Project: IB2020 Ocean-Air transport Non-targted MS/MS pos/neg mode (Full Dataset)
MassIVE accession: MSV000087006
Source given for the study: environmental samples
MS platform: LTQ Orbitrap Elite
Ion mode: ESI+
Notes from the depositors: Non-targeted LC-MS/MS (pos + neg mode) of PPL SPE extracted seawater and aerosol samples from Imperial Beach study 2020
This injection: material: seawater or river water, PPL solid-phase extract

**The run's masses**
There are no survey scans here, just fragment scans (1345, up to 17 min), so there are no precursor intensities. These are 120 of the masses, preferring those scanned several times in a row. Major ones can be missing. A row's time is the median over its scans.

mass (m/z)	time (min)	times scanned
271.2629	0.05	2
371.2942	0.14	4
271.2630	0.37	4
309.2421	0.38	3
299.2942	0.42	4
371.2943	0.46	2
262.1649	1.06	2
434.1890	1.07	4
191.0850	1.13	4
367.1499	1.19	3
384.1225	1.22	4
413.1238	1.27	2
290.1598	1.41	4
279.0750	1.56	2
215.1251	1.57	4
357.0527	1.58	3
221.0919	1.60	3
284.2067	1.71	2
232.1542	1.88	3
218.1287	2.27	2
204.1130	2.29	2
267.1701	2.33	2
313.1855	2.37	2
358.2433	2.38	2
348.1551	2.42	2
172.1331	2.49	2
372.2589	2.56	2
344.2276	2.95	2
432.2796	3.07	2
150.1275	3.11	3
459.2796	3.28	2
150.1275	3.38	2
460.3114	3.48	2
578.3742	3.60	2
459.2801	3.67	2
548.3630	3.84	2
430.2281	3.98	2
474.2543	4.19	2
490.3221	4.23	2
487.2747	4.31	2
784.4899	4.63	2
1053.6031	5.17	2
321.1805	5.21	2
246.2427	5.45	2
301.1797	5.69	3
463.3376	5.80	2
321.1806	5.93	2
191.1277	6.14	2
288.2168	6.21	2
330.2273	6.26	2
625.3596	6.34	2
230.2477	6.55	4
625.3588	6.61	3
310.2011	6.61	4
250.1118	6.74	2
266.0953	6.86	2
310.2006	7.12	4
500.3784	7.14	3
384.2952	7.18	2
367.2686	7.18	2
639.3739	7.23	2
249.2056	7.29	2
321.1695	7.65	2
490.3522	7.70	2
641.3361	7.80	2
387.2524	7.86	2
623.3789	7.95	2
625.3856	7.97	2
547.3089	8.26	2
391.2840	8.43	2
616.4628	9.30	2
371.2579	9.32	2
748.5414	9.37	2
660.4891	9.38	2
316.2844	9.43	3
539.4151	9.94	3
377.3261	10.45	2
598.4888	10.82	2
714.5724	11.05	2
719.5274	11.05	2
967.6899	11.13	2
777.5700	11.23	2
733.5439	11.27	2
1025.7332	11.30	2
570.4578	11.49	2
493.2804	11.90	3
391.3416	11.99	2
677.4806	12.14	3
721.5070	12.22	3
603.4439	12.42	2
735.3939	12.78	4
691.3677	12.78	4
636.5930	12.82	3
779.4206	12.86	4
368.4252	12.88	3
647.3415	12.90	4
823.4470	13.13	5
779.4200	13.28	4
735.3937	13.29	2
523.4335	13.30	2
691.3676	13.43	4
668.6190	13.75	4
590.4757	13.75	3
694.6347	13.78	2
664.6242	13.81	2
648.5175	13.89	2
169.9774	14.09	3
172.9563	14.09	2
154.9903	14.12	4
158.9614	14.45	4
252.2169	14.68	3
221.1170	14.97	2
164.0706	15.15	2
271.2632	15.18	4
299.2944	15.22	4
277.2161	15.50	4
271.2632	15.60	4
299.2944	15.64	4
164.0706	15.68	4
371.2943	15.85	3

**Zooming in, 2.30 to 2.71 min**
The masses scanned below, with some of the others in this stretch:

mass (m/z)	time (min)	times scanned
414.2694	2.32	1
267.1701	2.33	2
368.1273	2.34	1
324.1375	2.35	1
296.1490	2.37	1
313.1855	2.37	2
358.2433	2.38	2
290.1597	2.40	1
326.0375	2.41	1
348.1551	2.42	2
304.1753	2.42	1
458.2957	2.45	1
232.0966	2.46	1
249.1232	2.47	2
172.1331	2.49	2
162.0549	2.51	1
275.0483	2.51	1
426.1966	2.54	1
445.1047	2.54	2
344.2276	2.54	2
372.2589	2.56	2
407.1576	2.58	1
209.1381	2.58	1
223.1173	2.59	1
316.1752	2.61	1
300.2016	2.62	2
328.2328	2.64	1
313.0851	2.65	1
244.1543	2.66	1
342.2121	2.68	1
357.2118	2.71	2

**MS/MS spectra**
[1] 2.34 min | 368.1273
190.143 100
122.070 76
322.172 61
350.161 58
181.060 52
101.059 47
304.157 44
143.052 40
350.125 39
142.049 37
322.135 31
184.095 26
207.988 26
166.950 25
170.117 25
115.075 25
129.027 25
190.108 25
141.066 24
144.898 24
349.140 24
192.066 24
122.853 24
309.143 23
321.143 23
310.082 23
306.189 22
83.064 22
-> Composition C16H22N3O5S+; not identified further. A better scan would help confirm this.

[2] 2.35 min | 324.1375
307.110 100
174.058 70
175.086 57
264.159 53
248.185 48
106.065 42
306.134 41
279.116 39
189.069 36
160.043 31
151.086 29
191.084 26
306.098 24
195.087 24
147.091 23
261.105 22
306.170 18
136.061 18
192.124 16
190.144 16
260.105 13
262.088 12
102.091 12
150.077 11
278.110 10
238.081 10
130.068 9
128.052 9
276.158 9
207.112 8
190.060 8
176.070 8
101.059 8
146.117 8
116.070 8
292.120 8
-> Tentatively CC1(C)SC(CNC(=O)C(N)c2ccccc2)NC1C(=O)O or a related isomer (C15H21N3O3S, [M+H]+). Likely class: Carboxylic acids and derivatives.
Annotated peaks:
307.110: C15H19N2O3S+
264.159: C15H22NO3+
262.088: C14H16NO2S+
261.105: C14H17N2OS+
260.105: C10H18N3O3S+
207.112: C11H15N2O2+
195.087: C10H13NO3+•
192.124: C11H16N2O+•
191.084: C7H15N2O2S+
190.060: C9H8N3O2+
189.069: C7H13N2O2S+
176.070: C10H10NO2+
175.086: C10H11N2O+
174.058: C7H12NO2S+
160.043: C6H10NO2S+
151.086: C8H11N2O+
147.091: C9H11N2+
146.117: C7H16NO2+
130.068: C6H12NS+
128.052: C6H10NS+
116.070: C5H10NO2+
106.065: C7H8N+
102.091: C5H12NO+
101.059: C5H9O2+
Structure candidates for C15H21N3O3S [M+H]+, most likely first:
CC1(C)SC(CNC(=O)C(N)c2ccccc2)NC1C(=O)O (0.41)
other (0.59)

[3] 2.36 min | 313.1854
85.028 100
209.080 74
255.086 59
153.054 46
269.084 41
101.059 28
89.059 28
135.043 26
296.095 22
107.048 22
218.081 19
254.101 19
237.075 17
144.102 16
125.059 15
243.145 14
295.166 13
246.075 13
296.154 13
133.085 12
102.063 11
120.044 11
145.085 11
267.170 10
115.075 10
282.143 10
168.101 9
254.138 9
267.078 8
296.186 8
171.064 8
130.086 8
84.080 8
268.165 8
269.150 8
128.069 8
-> Small ions: 168.101 C9H14NO2+, 144.102 C7H14NO2+, 133.085 C6H13O3+, 130.086 C6H12NO2+, 107.048 C7H7O+, 101.059 C5H9O2+, 89.059 C4H9O2+, 85.028 C4H5O2+, 84.080 C5H10N+. Often a marker: 89.059 (polyethylene glycol unit); isomers are possible.

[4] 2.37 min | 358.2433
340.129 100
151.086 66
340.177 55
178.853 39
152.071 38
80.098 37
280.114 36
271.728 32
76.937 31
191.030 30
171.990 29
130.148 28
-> Ion formula probably C15H36NO8+. A better scan would help confirm this.

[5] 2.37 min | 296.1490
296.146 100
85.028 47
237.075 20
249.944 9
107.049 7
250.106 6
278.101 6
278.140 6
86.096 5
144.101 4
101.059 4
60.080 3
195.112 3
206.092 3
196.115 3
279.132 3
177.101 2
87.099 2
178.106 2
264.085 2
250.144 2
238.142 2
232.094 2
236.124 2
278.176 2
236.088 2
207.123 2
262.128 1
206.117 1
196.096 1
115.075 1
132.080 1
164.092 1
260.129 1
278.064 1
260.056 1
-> Tentative formulas, best first: C15H22NO5+ 0.94. If right, neutral C15H21NO5, [M+H]+. Assuming C15H22NO5+: fragment formulas: 250.106 C13H16NO4+, 238.142 C13H20NO3+, 237.075 C12H13O5+, 178.106 C7H16NO4+, 144.101 C7H14NO2+, 107.049 C7H7O+, 101.059 C5H9O2+, 86.096 C5H12N+, 85.028 C4H5O2+, 60.080 C3H10N+. Losses from the precursor: C2H6O to 250.106, C3H9N to 237.075.

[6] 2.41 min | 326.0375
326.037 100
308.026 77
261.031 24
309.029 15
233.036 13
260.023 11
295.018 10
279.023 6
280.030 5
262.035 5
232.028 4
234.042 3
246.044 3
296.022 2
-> [M+H]+ of C11H11N5O3S2, probably Urothion, CSc1c(C(O)CO)sc2nc3nc(N)[nH]c(=O)c3nc12. Likely class: Pteridines and derivatives.
Annotated peaks:
326.037: C11H12N5O3S2+ precursor
308.026: C11H10N5O2S2+
295.018: C10H9N5O2S2+•
280.030: C10H10N5OS2+
261.031: C10H7N5O2S+•
260.023: C10H6N5O2S+
232.028: C9H6N5OS+
Structure candidates for C11H11N5O3S2 [M+H]+, most likely first:
Urothion, CSc1c(C(O)CO)sc2nc3nc(N)[nH]c(=O)c3nc12 (0.77)
other (0.23)

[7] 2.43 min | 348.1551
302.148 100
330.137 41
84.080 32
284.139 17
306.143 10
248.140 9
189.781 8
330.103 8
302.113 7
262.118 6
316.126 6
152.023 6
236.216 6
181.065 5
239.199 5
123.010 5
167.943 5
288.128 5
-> Losses from the precursor: CH2O2 to 302.148, CH2O2 + H2O to 284.139. Small ions: 84.080 C5H10N+. Often a marker: 84.080 (lysine or pipecolate immonium); isomers are possible.

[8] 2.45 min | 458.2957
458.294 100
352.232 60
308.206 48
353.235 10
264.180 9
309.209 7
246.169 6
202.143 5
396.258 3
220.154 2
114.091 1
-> C20H44NO10+; most likely C20H43NO10 as [M+H]+. No structure assigned.
Annotated peaks:
458.294: C20H44NO10+ precursor
396.258: C18H38NO8+
352.232: C16H34NO7+
308.206: C14H30NO6+
264.180: C12H26NO5+
246.169: C12H24NO4+
202.143: C10H20NO3+
Structure candidates for C20H43NO10 [M+H]+, most likely first:
OCCOCCOCCOCCN(CCOCCOCCO)CCOCCOCCO (in silico) (0.15)
OCCOCCOCCOCCN(CCOCCO)CCOCCOCCOCCO (in silico) (0.03)
other (0.82)

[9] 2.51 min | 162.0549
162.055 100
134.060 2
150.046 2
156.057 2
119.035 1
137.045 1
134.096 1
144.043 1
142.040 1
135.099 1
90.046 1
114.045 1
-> Ion formula probably C9H8NO2+.

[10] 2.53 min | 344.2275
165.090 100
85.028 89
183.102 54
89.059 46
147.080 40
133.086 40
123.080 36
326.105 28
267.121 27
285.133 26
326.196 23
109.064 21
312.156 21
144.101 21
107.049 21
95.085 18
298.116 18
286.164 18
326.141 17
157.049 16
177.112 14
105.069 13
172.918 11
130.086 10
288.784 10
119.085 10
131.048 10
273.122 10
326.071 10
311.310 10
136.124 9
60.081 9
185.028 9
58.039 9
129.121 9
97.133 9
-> Ion formula probably C14H34NO8+. A better scan would help confirm this.
Annotated peaks:
185.028: C4H9O8+
183.102: C10H15O3+
177.112: C8H17O4+
165.090: C10H13O2+
157.049: C7H9O4+
147.080: C10H11O+
133.086: C6H13O3+
131.048: C9H7O+
123.080: C8H11O+
119.085: C9H11+
109.064: C7H9O+
107.049: C7H7O+
105.069: C8H9+
95.085: C7H11+
89.059: C4H9O2+
85.028: C4H5O2+

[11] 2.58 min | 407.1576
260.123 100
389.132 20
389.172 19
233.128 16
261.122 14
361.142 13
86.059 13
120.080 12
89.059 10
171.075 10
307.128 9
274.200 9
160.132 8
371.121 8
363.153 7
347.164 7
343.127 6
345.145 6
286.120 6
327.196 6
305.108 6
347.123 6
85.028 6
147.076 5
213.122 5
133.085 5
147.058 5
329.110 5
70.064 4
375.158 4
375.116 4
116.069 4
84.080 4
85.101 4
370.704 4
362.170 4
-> Small ions: 171.075 C7H11N2O3+, 160.132 C8H18NO2+, 147.076 C5H11N2O3+, 120.080 C8H10N+, 89.059 C4H9O2+, 86.059 C4H8NO+, 85.028 C4H5O2+.

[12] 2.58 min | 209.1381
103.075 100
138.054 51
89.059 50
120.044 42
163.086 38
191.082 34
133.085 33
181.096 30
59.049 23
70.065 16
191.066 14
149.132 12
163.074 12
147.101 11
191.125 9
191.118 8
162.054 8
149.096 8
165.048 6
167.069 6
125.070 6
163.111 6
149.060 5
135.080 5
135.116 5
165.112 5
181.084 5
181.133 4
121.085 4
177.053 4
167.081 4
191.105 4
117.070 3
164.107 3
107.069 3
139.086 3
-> Small ions: 147.101 C7H15O3+, 133.085 C6H13O3+, 125.070 C6H9N2O+, 103.075 C5H11O2+, 89.059 C4H9O2+, 70.065 C4H8N+, 59.049 C3H7O+. Often a marker: 133.085 (polyethylene glycol unit), 89.059 (polyethylene glycol unit), 70.065 (proline immonium); isomers are possible.

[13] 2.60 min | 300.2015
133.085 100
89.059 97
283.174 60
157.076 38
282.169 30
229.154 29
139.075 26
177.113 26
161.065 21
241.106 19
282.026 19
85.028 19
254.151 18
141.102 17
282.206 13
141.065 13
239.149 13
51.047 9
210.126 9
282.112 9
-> Tentatively Hexaethylene glycol, OCCOCCOCCOCCOCCOCCO or a related isomer (C12H26O7, [M+NH4]+).
Annotated peaks:
283.174: C12H27O7+
239.149: C10H23O6+
139.075: C8H11O2+
133.085: C6H13O3+
89.059: C4H9O2+
85.028: C4H5O2+
Structure candidates for C12H26O7 [M+NH4]+, most likely first:
Hexaethylene glycol, OCCOCCOCCOCCOCCOCCO (0.39)
other (0.61)

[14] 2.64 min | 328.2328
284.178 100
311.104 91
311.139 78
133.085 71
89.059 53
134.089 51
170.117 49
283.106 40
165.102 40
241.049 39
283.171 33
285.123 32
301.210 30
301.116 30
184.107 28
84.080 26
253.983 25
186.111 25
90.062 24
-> Ion formula probably C14H34NO7+. A better scan would help confirm this. Some main peaks are unassigned, so the spectrum may be mixed.

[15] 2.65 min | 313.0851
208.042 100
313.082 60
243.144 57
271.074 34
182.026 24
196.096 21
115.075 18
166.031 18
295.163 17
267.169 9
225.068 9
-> [M+H]+ of C13H16N2O5S; best candidate, uncertain: Acetaminophen mercapturate, CC(=O)Nc1ccc(O)c(SCC(NC(C)=O)C(=O)O)c1. Likely class: Carboxylic acids and derivatives. A better scan would help confirm this.
Annotated peaks:
313.082: C13H17N2O5S+ precursor
271.074: C11H15N2O4S+
225.068: C10H13N2O2S+
208.042: C10H10NO2S+
196.096: C10H14NO3+
182.026: C8H8NO2S+
166.031: C8H8NOS+
115.075: C6H11O2+
Structure candidates for C13H16N2O5S [M+H]+, most likely first:
Acetaminophen mercapturate, CC(=O)Nc1ccc(O)c(SCC(NC(C)=O)C(=O)O)c1 (0.68)
other (0.32)

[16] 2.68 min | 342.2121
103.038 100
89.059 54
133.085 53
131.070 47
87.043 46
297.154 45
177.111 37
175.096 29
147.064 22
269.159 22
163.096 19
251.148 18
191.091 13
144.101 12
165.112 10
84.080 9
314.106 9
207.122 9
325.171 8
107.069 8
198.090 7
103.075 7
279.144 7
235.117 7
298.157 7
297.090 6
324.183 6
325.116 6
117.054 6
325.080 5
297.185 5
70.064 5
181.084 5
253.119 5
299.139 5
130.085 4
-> Tentatively CCOC(=O)COCCOCCOCCOCCOCCO or a related isomer (C14H28O8, [M+NH4]+).
Annotated peaks:
269.159: C11H25O7+
251.148: C11H23O6+
207.122: C9H19O5+
181.084: C10H13O3+
177.111: C8H17O4+
175.096: C8H15O4+
165.112: C7H17O4+
163.096: C7H15O4+
147.064: C6H11O4+
133.085: C6H13O3+
131.070: C6H11O3+
117.054: C5H9O3+
107.069: C4H11O3+
103.075: C5H11O2+
103.038: C4H7O3+
89.059: C4H9O2+
87.043: C4H7O2+
Structure candidates for C14H28O8 [M+NH4]+, most likely first:
CCOC(=O)COCCOCCOCCOCCOCCO (0.42)
other (0.58)

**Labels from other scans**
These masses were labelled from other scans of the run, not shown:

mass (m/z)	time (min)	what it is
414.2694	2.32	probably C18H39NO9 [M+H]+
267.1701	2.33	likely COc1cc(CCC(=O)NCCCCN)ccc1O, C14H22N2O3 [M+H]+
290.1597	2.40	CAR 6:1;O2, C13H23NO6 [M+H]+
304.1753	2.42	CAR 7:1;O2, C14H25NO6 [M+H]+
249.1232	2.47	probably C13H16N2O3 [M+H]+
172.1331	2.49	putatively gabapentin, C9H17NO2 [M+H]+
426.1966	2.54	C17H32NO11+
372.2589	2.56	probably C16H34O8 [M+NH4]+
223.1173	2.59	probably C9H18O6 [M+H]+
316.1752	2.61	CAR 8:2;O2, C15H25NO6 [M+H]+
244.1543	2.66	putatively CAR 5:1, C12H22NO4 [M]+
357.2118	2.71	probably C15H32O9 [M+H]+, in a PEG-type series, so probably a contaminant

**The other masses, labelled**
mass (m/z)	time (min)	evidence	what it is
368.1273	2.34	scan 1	probably C16H22N3O5S+
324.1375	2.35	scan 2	tentatively CC1(C)SC(CNC(=O)C(N)c2ccccc2)NC1C(=O)O or an isomer, C15H21N3O3S [M+H]+
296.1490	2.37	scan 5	unknown
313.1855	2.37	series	probably a PEG-type polymer or detergent, one of a series 44.026 Da apart in neutral mass
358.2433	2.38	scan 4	tentatively C15H36NO8+
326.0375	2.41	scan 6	likely Urothion, C11H11N5O3S2 [M+H]+
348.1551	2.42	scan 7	unknown
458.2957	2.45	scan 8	probably C20H43NO10 [M+H]+
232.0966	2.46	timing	probably [M+H-NH3]+ of the molecule that gives 249.1232 (C13H16N2O3)
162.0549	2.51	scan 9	tentatively C9H8NO2+
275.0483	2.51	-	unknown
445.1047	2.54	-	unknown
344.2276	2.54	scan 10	tentatively C14H34NO8+, in a PEG-type series, so probably a contaminant
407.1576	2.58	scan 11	unknown
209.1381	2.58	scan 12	unknown
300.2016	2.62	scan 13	tentatively Hexaethylene glycol or an isomer, C12H26O7 [M+NH4]+, usually a lab contaminant
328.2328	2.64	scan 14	tentatively C14H34NO7+ (the spectrum may be mixed)
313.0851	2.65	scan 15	tentatively Acetaminophen mercapturate, C13H16N2O5S [M+H]+
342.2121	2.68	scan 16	tentatively CCOC(=O)COCCOCCOCCOCCOCCO or an isomer, C14H28O8 [M+NH4]+, usually a lab contaminant

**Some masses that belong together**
- At 2.47 min, 2 masses probably come from one molecule, C13H16N2O3: 249.1232 [M+H]+ and 232.0966 [M+H-NH3]+.